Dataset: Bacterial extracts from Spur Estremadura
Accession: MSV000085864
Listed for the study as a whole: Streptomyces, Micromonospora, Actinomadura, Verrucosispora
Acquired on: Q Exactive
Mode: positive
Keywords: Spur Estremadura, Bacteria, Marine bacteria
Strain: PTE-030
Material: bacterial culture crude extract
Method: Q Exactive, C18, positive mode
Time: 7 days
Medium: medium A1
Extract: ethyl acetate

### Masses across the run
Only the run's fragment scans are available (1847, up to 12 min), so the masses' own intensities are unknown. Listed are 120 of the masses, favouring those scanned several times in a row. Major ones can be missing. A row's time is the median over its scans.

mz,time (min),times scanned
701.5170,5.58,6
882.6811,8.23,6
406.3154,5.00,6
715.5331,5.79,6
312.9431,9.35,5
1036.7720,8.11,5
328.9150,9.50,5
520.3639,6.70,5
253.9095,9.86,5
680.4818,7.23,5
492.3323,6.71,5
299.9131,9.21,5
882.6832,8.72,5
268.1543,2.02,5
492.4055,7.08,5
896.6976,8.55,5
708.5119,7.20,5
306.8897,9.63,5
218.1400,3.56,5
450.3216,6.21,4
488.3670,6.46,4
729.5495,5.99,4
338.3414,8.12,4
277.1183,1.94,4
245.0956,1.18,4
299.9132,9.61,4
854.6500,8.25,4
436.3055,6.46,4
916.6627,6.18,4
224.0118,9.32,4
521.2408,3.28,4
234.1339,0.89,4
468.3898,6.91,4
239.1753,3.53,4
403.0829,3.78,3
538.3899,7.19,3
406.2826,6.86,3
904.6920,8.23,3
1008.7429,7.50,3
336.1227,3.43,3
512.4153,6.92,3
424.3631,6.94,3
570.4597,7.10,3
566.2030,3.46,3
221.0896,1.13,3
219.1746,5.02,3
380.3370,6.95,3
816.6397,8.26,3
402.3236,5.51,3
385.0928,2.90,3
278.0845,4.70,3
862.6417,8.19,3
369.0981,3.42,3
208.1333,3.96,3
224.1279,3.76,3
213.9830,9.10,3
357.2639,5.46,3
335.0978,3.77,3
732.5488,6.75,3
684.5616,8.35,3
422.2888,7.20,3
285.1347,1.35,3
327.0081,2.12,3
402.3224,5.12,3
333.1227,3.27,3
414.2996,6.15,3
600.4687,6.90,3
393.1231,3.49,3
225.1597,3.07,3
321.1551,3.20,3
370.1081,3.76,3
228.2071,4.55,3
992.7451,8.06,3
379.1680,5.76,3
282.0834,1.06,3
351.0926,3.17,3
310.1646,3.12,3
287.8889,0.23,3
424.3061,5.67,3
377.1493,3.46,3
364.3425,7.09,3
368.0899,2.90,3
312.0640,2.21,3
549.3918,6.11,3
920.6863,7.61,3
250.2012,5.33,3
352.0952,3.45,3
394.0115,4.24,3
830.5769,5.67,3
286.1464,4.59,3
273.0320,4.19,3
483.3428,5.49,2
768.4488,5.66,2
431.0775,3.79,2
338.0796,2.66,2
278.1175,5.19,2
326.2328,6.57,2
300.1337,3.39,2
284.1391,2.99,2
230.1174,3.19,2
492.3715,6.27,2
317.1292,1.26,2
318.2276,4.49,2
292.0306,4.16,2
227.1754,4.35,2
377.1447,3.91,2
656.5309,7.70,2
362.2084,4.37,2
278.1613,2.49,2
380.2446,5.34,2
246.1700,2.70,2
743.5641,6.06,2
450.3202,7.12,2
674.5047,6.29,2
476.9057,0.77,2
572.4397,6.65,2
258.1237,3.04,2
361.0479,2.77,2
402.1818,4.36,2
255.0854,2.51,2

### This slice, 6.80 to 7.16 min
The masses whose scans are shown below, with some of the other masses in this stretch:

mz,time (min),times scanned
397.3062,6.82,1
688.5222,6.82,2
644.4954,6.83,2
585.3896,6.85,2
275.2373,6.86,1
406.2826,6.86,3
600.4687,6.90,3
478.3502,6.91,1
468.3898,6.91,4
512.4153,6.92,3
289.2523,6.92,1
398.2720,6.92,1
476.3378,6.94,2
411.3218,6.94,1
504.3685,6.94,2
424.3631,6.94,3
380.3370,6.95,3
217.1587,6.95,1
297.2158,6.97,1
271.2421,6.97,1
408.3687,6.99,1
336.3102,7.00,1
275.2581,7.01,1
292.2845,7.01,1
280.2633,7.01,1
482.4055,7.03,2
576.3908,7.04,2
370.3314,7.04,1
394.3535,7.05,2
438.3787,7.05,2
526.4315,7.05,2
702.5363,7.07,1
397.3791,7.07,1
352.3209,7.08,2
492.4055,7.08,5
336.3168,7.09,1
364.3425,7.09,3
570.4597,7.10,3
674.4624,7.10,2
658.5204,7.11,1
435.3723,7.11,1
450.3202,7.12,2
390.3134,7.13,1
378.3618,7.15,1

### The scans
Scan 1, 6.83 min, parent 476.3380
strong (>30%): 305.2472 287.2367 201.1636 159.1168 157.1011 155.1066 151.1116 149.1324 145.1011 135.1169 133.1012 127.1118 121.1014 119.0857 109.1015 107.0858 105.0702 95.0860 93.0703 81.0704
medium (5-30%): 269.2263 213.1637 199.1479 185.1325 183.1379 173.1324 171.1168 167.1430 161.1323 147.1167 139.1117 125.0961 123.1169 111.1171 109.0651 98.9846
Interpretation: Tentative composition C28H46NO5+. Confidence 0.70.
Peak formulas, by exact mass: 81.0704: C6H9+; 93.0703: C7H9+; 95.0860: C7H11+; 105.0702: C8H9+; 107.0858: C8H11+; 109.0651: C7H9O+; 109.1015: C8H13+; 111.1171: C8H15+; 119.0857: C9H11+; 121.1014: C9H13+; 123.1169: C9H15+; 125.0961: C8H13O+; 127.1118: C8H15O+; 133.1012: C10H13+; 135.1169: C10H15+; 139.1117: C9H15O+; 145.1011: C11H13+; 147.1167: C11H15+; 149.1324: C11H17+; 151.1116: C10H15O+; 155.1066: C9H15O2+; 157.1011: C12H13+; 159.1168: C12H15+; 161.1323: C12H17+; 167.1430: C11H19O+; 171.1168: C13H15+; 173.1324: C13H17+; 183.1379: C11H19O2+; 185.1325: C14H17+; 199.1479: C15H19+; 201.1636: C15H21+; 213.1637: C16H21+; 269.2263: C20H29+; 287.2367: C20H31O+; 305.2472: C20H33O2+

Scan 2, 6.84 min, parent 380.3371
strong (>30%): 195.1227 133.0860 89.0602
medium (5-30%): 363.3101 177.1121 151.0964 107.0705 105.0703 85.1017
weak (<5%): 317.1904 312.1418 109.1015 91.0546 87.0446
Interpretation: [M+NH4]+ of C20H42O5; a weak lead is 3,6,9,12-Tetraoxatetracosan-1-ol, CCCCCCCCCCCCOCCOCCOCCOCCO or something close to it. Confidence 0.68.
Peak formulas, by exact mass: 85.1017: C6H13+; 105.0703: C8H9+; 107.0705: C4H11O3+; 151.0964: C6H15O4+; 195.1227: C8H19O5+; 363.3101: C20H43O5+

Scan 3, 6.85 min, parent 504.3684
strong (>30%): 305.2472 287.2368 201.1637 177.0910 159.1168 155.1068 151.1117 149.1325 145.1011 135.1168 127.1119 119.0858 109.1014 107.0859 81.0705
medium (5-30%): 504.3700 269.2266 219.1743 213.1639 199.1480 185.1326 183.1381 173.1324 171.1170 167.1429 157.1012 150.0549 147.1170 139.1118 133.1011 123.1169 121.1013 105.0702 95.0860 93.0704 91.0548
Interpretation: Ion C30H50NO5+, likely [M+NH4]+ of C30H46O5; structure open. Confidence 0.76.
Peak formulas, by exact mass: 81.0705: C6H9+; 91.0548: C7H7+; 93.0704: C7H9+; 95.0860: C7H11+; 105.0702: C8H9+; 107.0859: C8H11+; 109.1014: C8H13+; 119.0858: C9H11+; 121.1013: C9H13+; 123.1169: C9H15+; 127.1119: C8H15O+; 133.1011: C10H13+; 135.1168: C10H15+; 139.1118: C9H15O+; 145.1011: C11H13+; 147.1170: C11H15+; 149.1325: C11H17+; 150.0549: C8H8NO2+; 151.1117: C10H15O+; 155.1068: C9H15O2+; 157.1012: C12H13+; 159.1168: C12H15+; 167.1429: C11H19O+; 171.1170: C13H15+; 173.1324: C13H17+; 177.0910: C11H13O2+; 183.1381: C11H19O2+; 185.1326: C14H17+; 199.1480: C15H19+; 201.1637: C15H21+; 213.1639: C16H21+; 219.1743: C15H23O+; 269.2266: C20H29+; 287.2368: C20H31O+; 305.2472: C20H33O2+; 504.3700: C30H50NO5+ precursor

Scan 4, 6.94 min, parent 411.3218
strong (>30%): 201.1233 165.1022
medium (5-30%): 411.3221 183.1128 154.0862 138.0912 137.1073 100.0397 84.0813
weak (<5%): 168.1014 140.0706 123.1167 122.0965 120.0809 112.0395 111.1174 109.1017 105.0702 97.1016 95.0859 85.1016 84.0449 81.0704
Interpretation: Composition C23H43N2O4+; not identified further. Confidence 0.94.
Peak formulas, by exact mass: 84.0813: C5H10N+; 100.0397: C4H6NO2+; 112.0395: C5H6NO2+; 137.1073: C8H13N2+; 138.0912: C8H12NO+; 154.0862: C8H12NO2+; 165.1022: C9H13N2O+; 183.1128: C9H15N2O2+; 201.1233: C9H17N2O3+; 411.3221: C23H43N2O4+ precursor

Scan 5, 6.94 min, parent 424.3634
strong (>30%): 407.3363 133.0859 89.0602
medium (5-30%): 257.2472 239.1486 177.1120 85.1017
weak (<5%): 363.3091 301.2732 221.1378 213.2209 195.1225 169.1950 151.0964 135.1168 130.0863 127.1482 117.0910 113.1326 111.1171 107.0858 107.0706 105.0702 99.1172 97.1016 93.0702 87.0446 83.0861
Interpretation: [M+NH4]+ of C22H46O6; a weak lead is Laureth-5, CCCCCCCCCCCCOCCOCCOCCOCCOCCO or something close to it. Confidence 0.68.
Peak formulas, by exact mass: 85.1017: C6H13+; 239.1486: C10H23O6+; 407.3363: C22H47O6+

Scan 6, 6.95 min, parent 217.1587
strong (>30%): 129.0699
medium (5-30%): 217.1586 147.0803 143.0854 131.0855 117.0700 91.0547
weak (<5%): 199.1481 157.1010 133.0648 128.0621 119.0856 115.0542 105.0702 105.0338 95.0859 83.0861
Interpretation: Composition C15H21O+; not identified further. Confidence 1.00.
Peak formulas, by exact mass: 91.0547: C7H7+; 117.0700: C9H9+; 129.0699: C10H9+; 131.0855: C10H11+; 143.0854: C11H11+; 147.0803: C10H11O+; 217.1586: C15H21O+ precursor

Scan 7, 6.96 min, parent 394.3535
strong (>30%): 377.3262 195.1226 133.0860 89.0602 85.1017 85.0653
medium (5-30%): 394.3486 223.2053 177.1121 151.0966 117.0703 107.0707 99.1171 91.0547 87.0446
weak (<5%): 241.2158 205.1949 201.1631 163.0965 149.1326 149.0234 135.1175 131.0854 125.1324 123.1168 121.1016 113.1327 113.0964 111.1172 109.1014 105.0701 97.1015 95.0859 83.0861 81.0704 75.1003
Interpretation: Ion C21H48NO5+, likely [M+NH4]+ of C21H44O5; structure open. Confidence 0.97.
Peak formulas, by exact mass: 83.0861: C6H11+; 85.0653: C5H9O+; 85.1017: C6H13+; 87.0446: C4H7O2+; 91.0547: C7H7+; 97.1015: C7H13+; 99.1171: C7H15+; 105.0701: C8H9+; 107.0707: C4H11O3+; 111.1172: C8H15+; 117.0703: C9H9+; 151.0966: C6H15O4+; 195.1226: C8H19O5+; 377.3262: C21H45O5+; 394.3486: C21H48NO5+ precursor
Structure candidates for C21H44O5 [M+NH4]+, most likely first: 2-[2-[2-(2-tridecoxyethoxy)ethoxy]ethoxy]ethanol, CCCCCCCCCCCCCOCCOCCOCCOCCO, p=0.39; 2-[2-[2-[2-(11-methyldodecoxy)ethoxy]ethoxy]ethoxy]ethanol, CC(C)CCCCCCCCCCOCCOCCOCCOCCO, p=0.11; CCCCCCCCCC(C)CCOCCOCCOCCOCCO (in silico), p=0.03; other, p=0.47

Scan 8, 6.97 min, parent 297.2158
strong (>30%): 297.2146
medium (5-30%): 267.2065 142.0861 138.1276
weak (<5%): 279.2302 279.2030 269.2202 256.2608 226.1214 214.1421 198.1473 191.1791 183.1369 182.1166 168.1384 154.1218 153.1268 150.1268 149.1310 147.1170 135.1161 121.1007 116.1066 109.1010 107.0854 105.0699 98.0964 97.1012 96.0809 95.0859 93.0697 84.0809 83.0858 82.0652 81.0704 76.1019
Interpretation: Tentative formulas, best first: C16H29N2O3+, score 0.62. If right, neutral C16H28N2O3, [M+H]+. Under C16H29N2O3+: fragments: 267.2065 C15H27N2O2+, 191.1791 C14H23+, 182.1166 C10H16NO2+, 168.1384 C10H18NO+, 154.1218 C9H16NO+, 153.1268 C10H17O+, 150.1268 C10H16N+, 147.1170 C11H15+, 142.0861 C7H12NO2+, 138.1276 C9H16N+, 135.1161 C10H15+, 121.1007 C9H13+, 116.1066 C6H14NO+, 109.1010 C8H13+, 107.0854 C8H11+, 105.0699 C8H9+, 98.0964 C6H12N+, 97.1012 C7H13+, 96.0809 C6H10N+, 95.0859 C7H11+, 93.0697 C7H9+, 84.0809 C5H10N+, 83.0858 C6H11+, 82.0652 C5H8N+, 81.0704 C6H9+. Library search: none.

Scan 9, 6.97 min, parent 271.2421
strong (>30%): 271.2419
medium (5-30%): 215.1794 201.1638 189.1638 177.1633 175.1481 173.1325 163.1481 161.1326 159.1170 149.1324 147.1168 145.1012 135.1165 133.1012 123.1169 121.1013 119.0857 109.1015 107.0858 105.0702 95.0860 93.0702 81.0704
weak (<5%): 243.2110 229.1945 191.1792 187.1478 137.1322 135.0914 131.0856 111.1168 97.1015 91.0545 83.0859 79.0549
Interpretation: Composition C20H31+; not identified further. Confidence 1.00.
Peak formulas, by exact mass: 79.0549: C6H7+; 81.0704: C6H9+; 83.0859: C6H11+; 91.0545: C7H7+; 93.0702: C7H9+; 95.0860: C7H11+; 97.1015: C7H13+; 105.0702: C8H9+; 107.0858: C8H11+; 109.1015: C8H13+; 111.1168: C8H15+; 119.0857: C9H11+; 121.1013: C9H13+; 123.1169: C9H15+; 131.0856: C10H11+; 133.1012: C10H13+; 135.1165: C10H15+; 137.1322: C10H17+; 145.1012: C11H13+; 147.1168: C11H15+; 149.1324: C11H17+; 159.1170: C12H15+; 161.1326: C12H17+; 163.1481: C12H19+; 173.1325: C13H17+; 175.1481: C13H19+; 177.1633: C13H21+; 187.1478: C14H19+; 189.1638: C14H21+; 191.1792: C14H23+; 201.1638: C15H21+; 215.1794: C16H23+; 229.1945: C17H25+; 243.2110: C18H27+; 271.2419: C20H31+ precursor

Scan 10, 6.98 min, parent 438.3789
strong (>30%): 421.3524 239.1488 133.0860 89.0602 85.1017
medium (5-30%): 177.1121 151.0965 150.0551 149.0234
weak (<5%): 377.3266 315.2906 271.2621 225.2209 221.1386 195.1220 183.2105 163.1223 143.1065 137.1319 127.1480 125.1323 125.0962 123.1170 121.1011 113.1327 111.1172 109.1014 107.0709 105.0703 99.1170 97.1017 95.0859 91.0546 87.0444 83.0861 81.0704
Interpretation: Ion C23H52NO6+, likely [M+NH4]+ of C23H48O6; structure open. Confidence 0.98.
Peak formulas, by exact mass: 83.0861: C6H11+; 85.1017: C6H13+; 97.1017: C7H13+; 99.1170: C7H15+; 151.0965: C6H15O4+; 195.1220: C8H19O5+; 225.2209: C15H29O+; 239.1488: C10H23O6+; 421.3524: C23H49O6+

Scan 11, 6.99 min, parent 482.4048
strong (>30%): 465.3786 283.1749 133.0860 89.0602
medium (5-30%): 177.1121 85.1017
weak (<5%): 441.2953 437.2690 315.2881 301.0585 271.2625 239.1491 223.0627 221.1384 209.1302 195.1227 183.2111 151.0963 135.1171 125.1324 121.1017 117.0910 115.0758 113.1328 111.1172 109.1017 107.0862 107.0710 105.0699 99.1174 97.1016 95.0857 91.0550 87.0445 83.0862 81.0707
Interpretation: Ion C25H56NO7+, likely [M+NH4]+ of C25H52O7; structure open. Confidence 0.98. Class: Organooxygen compounds.
Peak formulas, by exact mass: 85.1017: C6H13+; 99.1174: C7H15+; 283.1749: C12H27O7+; 465.3786: C25H53O7+

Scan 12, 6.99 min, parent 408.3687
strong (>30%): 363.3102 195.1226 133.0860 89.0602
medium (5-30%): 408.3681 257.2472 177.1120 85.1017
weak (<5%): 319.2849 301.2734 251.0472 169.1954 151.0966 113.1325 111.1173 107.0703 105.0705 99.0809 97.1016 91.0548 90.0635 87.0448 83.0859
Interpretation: [M+NH4]+ of C22H46O5; a weak lead is 2-[2-[2-(2-tetradecoxyethoxy)ethoxy]ethoxy]ethanol, CCCCCCCCCCCCCCOCCOCCOCCOCCO or something close to it. Confidence 0.50.
Peak formulas, by exact mass: 85.1017: C6H13+; 151.0966: C6H15O4+; 195.1226: C8H19O5+; 363.3102: C20H43O5+; 408.3681: C22H50NO5+ precursor
Structure candidates for C22H46O5 [M+NH4]+, most likely first: 2-[2-[2-(2-tetradecoxyethoxy)ethoxy]ethoxy]ethanol, CCCCCCCCCCCCCCOCCOCCOCCOCCO, p=0.24; other, p=0.76

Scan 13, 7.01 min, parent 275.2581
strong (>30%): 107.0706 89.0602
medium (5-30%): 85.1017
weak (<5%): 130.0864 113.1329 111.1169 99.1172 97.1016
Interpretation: Composition C16H35O3+; not identified further. Confidence 1.00.
Peak formulas, by exact mass: 85.1017: C6H13+; 107.0706: C4H11O3+

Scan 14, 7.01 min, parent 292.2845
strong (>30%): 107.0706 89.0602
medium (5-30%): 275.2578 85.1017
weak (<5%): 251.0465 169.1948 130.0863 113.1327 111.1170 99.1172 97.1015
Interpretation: [M+NH4]+ of C16H34O3; a weak lead is 2-(2-dodecoxyethoxy)ethanol, CCCCCCCCCCCCOCCOCCO or something close to it. Confidence 0.54.
Peak formulas, by exact mass: 85.1017: C6H13+; 107.0706: C4H11O3+; 275.2578: C16H35O3+

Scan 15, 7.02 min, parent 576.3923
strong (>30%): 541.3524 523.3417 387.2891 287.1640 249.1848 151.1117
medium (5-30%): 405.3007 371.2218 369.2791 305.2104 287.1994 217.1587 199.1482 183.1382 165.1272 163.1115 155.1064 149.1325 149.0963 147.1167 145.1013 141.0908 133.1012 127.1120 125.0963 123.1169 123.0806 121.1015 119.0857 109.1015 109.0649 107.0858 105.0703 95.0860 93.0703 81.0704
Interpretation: Ion C33H54NO7+, likely [M+NH4]+ of C33H50O7; structure open. Confidence 0.93.
Peak formulas, by exact mass: 81.0704: C6H9+; 93.0703: C7H9+; 95.0860: C7H11+; 105.0703: C8H9+; 107.0858: C8H11+; 109.0649: C7H9O+; 109.1015: C8H13+; 119.0857: C9H11+; 121.1015: C9H13+; 123.0806: C8H11O+; 123.1169: C9H15+; 125.0963: C8H13O+; 127.1120: C8H15O+; 133.1012: C10H13+; 141.0908: C8H13O2+; 145.1013: C11H13+; 147.1167: C11H15+; 149.0963: C10H13O+; 149.1325: C11H17+; 151.1117: C10H15O+; 155.1064: C9H15O2+; 163.1115: C11H15O+; 165.1272: C11H17O+; 183.1382: C11H19O2+; 199.1482: C15H19+; 217.1587: C15H21O+; 249.1848: C16H25O2+; 287.1640: C18H23O3+; 287.1994: C19H27O2+; 305.2104: C19H29O3+; 369.2791: C25H37O2+; 371.2218: C23H31O4+; 387.2891: C25H39O3+; 405.3007: C25H41O4+; 523.3417: C33H47O5+; 541.3524: C33H49O6+

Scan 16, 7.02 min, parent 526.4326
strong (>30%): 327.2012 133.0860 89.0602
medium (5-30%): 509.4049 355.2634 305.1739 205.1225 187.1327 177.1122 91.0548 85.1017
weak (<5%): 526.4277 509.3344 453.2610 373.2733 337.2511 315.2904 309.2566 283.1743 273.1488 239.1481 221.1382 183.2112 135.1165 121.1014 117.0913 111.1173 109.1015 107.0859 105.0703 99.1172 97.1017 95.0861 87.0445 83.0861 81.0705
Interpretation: Ion C27H60NO8+, likely [M+NH4]+ of C27H56O8; structure open. Confidence 0.94. Class: Organooxygen compounds.
Peak formulas, by exact mass: 81.0705: C6H9+; 85.1017: C6H13+; 91.0548: C7H7+; 95.0861: C7H11+; 105.0703: C8H9+; 107.0859: C8H11+; 187.1327: C10H19O3+; 205.1225: C13H17O2+; 239.1481: C10H23O6+; 327.2012: C14H31O8+; 509.4049: C27H57O8+; 526.4277: C27H60NO8+ precursor
Structure candidates for C27H56O8 [M+NH4]+, most likely first: CCCCCCCCCCCCCOCCOCCOCCOCCOCCOCCOCCO, p=0.19; CCCCCCCCCCCC(C)OCCOCCOCCOCCOCCOCCOCCO (in silico), p=0.10; other, p=0.71

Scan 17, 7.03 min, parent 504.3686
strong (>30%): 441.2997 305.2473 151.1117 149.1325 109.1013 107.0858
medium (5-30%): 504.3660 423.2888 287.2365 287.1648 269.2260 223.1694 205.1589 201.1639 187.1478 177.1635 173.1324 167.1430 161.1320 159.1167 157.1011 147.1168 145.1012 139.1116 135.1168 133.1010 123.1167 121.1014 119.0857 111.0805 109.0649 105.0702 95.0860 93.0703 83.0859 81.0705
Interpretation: Ion C30H50NO5+, likely [M+NH4]+ of C30H46O5; structure open. Confidence 0.77.
Peak formulas, by exact mass: 81.0705: C6H9+; 83.0859: C6H11+; 93.0703: C7H9+; 95.0860: C7H11+; 105.0702: C8H9+; 107.0858: C8H11+; 109.0649: C7H9O+; 109.1013: C8H13+; 111.0805: C7H11O+; 119.0857: C9H11+; 121.1014: C9H13+; 123.1167: C9H15+; 133.1010: C10H13+; 135.1168: C10H15+; 139.1116: C9H15O+; 145.1012: C11H13+; 147.1168: C11H15+; 149.1325: C11H17+; 151.1117: C10H15O+; 157.1011: C12H13+; 159.1167: C12H15+; 161.1320: C12H17+; 167.1430: C11H19O+; 173.1324: C13H17+; 177.1635: C13H21+; 187.1478: C14H19+; 201.1639: C15H21+; 205.1589: C14H21O+; 223.1694: C14H23O2+; 269.2260: C20H29+; 287.1648: C18H23O3+; 287.2365: C20H31O+; 305.2473: C20H33O2+; 423.2888: C28H39O3+; 441.2997: C28H41O4+; 504.3660: C30H50NO5+ precursor

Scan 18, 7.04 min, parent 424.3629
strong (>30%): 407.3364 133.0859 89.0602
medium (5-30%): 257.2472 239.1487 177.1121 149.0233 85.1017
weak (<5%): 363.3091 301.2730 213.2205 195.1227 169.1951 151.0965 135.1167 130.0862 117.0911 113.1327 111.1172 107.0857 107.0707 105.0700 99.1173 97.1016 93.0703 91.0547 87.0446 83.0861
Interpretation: [M+NH4]+ of C22H46O6; a weak lead is Laureth-5, CCCCCCCCCCCCOCCOCCOCCOCCOCCO or something close to it. Confidence 0.68. Class: Organooxygen compounds.
Peak formulas, by exact mass: 85.1017: C6H13+; 135.1167: C10H15+; 239.1487: C10H23O6+; 407.3364: C22H47O6+

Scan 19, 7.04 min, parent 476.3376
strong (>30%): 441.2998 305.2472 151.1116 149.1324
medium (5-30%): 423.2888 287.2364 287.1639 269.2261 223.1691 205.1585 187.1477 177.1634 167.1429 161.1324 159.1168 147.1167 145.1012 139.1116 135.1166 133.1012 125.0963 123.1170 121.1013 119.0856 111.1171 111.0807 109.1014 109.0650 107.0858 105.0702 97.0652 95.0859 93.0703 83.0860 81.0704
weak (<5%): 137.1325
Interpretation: Tentative composition C28H46NO5+. Confidence 0.70.
Peak formulas, by exact mass: 81.0704: C6H9+; 83.0860: C6H11+; 93.0703: C7H9+; 95.0859: C7H11+; 97.0652: C6H9O+; 105.0702: C8H9+; 107.0858: C8H11+; 109.0650: C7H9O+; 109.1014: C8H13+; 111.0807: C7H11O+; 111.1171: C8H15+; 119.0856: C9H11+; 121.1013: C9H13+; 123.1170: C9H15+; 125.0963: C8H13O+; 133.1012: C10H13+; 135.1166: C10H15+; 137.1325: C10H17+; 139.1116: C9H15O+; 145.1012: C11H13+; 147.1167: C11H15+; 149.1324: C11H17+; 151.1116: C10H15O+; 159.1168: C12H15+; 161.1324: C12H17+; 167.1429: C11H19O+; 177.1634: C13H21+; 187.1477: C14H19+; 205.1585: C14H21O+; 223.1691: C14H23O2+; 269.2261: C20H29+; 287.1639: C18H23O3+; 287.2364: C20H31O+; 305.2472: C20H33O2+; 423.2888: C28H39O3+; 441.2998: C28H41O4+

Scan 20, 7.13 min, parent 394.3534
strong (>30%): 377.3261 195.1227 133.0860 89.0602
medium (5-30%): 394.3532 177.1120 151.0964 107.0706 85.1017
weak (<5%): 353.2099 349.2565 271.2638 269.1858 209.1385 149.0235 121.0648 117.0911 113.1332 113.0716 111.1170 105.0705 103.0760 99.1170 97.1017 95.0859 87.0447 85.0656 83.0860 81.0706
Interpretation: Ion C21H48NO5+, likely [M+NH4]+ of C21H44O5; structure open. Confidence 0.95. Class: Organooxygen compounds.
Peak formulas, by exact mass: 85.1017: C6H13+; 107.0706: C4H11O3+; 151.0964: C6H15O4+; 195.1227: C8H19O5+; 377.3261: C21H45O5+; 394.3532: C21H48NO5+ precursor
Structure candidates for C21H44O5 [M+NH4]+, most likely first: 2-[2-[2-(2-tridecoxyethoxy)ethoxy]ethoxy]ethanol, CCCCCCCCCCCCCOCCOCCOCCOCCO, p=0.13; 2-[2-[2-(2-tridecan-7-yloxyethoxy)ethoxy]ethoxy]ethanol, CCCCCCC(CCCCCC)OCCOCCOCCOCCO, p=0.06; CCCCCCCCCCCC(C)OCCOCCOCCOCCO (in silico), p=0.04; other, p=0.77

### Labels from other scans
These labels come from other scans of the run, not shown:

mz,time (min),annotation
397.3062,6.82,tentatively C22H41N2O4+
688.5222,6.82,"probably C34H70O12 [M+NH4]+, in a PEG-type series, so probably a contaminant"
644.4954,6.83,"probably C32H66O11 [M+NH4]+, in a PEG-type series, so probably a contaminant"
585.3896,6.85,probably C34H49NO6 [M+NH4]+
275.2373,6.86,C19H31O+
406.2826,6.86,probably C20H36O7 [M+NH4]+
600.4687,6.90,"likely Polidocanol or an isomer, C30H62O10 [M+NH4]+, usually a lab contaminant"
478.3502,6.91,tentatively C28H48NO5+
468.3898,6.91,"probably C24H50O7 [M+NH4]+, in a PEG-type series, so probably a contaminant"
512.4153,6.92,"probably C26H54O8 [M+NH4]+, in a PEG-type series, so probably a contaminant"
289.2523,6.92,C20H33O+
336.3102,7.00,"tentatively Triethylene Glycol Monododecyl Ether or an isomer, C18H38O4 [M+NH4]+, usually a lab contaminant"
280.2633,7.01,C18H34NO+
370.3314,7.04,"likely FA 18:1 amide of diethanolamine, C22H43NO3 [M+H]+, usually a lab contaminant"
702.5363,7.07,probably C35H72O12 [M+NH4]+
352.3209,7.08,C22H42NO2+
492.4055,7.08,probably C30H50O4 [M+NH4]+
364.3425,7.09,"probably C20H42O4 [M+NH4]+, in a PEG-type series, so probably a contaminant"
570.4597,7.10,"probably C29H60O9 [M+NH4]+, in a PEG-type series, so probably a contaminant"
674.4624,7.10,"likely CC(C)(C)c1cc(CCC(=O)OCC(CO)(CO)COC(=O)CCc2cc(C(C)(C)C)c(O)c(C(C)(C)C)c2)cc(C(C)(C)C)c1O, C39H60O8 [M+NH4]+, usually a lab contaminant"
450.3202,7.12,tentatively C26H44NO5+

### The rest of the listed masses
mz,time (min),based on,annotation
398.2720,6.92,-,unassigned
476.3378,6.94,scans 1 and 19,tentatively C28H46NO5+
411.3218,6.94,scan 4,C23H43N2O4+
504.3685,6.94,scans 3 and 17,probably C30H46O5 [M+NH4]+
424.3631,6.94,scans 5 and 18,"tentatively Laureth-5 or an isomer, C22H46O6 [M+NH4]+, usually a lab contaminant"
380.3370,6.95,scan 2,"tentatively 3,6,9,12-Tetraoxatetracosan-1-ol or an isomer, C20H42O5 [M+NH4]+, usually a lab contaminant"
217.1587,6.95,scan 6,C15H21O+
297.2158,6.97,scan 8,unassigned
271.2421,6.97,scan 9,C20H31+
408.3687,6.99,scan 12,"tentatively 2-[2-[2-(2-tetradecoxyethoxy)ethoxy]ethoxy]ethanol or an isomer, C22H46O5 [M+NH4]+, usually a lab contaminant"
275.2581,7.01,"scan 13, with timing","probably [M+H]+ of the molecule that gives 292.2845 (tentatively 2-(2-dodecoxyethoxy)ethanol or an isomer), usually a lab contaminant"
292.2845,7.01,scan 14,"tentatively 2-(2-dodecoxyethoxy)ethanol or an isomer, C16H34O3 [M+NH4]+, usually a lab contaminant"
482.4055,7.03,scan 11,"probably C25H52O7 [M+NH4]+, in a PEG-type series, so probably a contaminant"
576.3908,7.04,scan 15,probably C33H50O7 [M+NH4]+
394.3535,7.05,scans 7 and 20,"probably C21H44O5 [M+NH4]+, in a PEG-type series, so probably a contaminant"
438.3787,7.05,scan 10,"probably C23H48O6 [M+NH4]+, in a PEG-type series, so probably a contaminant"
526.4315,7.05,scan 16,"probably C27H56O8 [M+NH4]+, in a PEG-type series, so probably a contaminant"
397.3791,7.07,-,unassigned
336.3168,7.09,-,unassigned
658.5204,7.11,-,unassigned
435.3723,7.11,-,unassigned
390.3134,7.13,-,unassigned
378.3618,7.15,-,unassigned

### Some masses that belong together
- At 7.01 min, 2 masses probably come from one molecule, tentatively 2-(2-dodecoxyethoxy)ethanol or an isomer (C16H34O3), usually a lab contaminant: 292.2845 [M+NH4]+ and 275.2581 [M+H]+.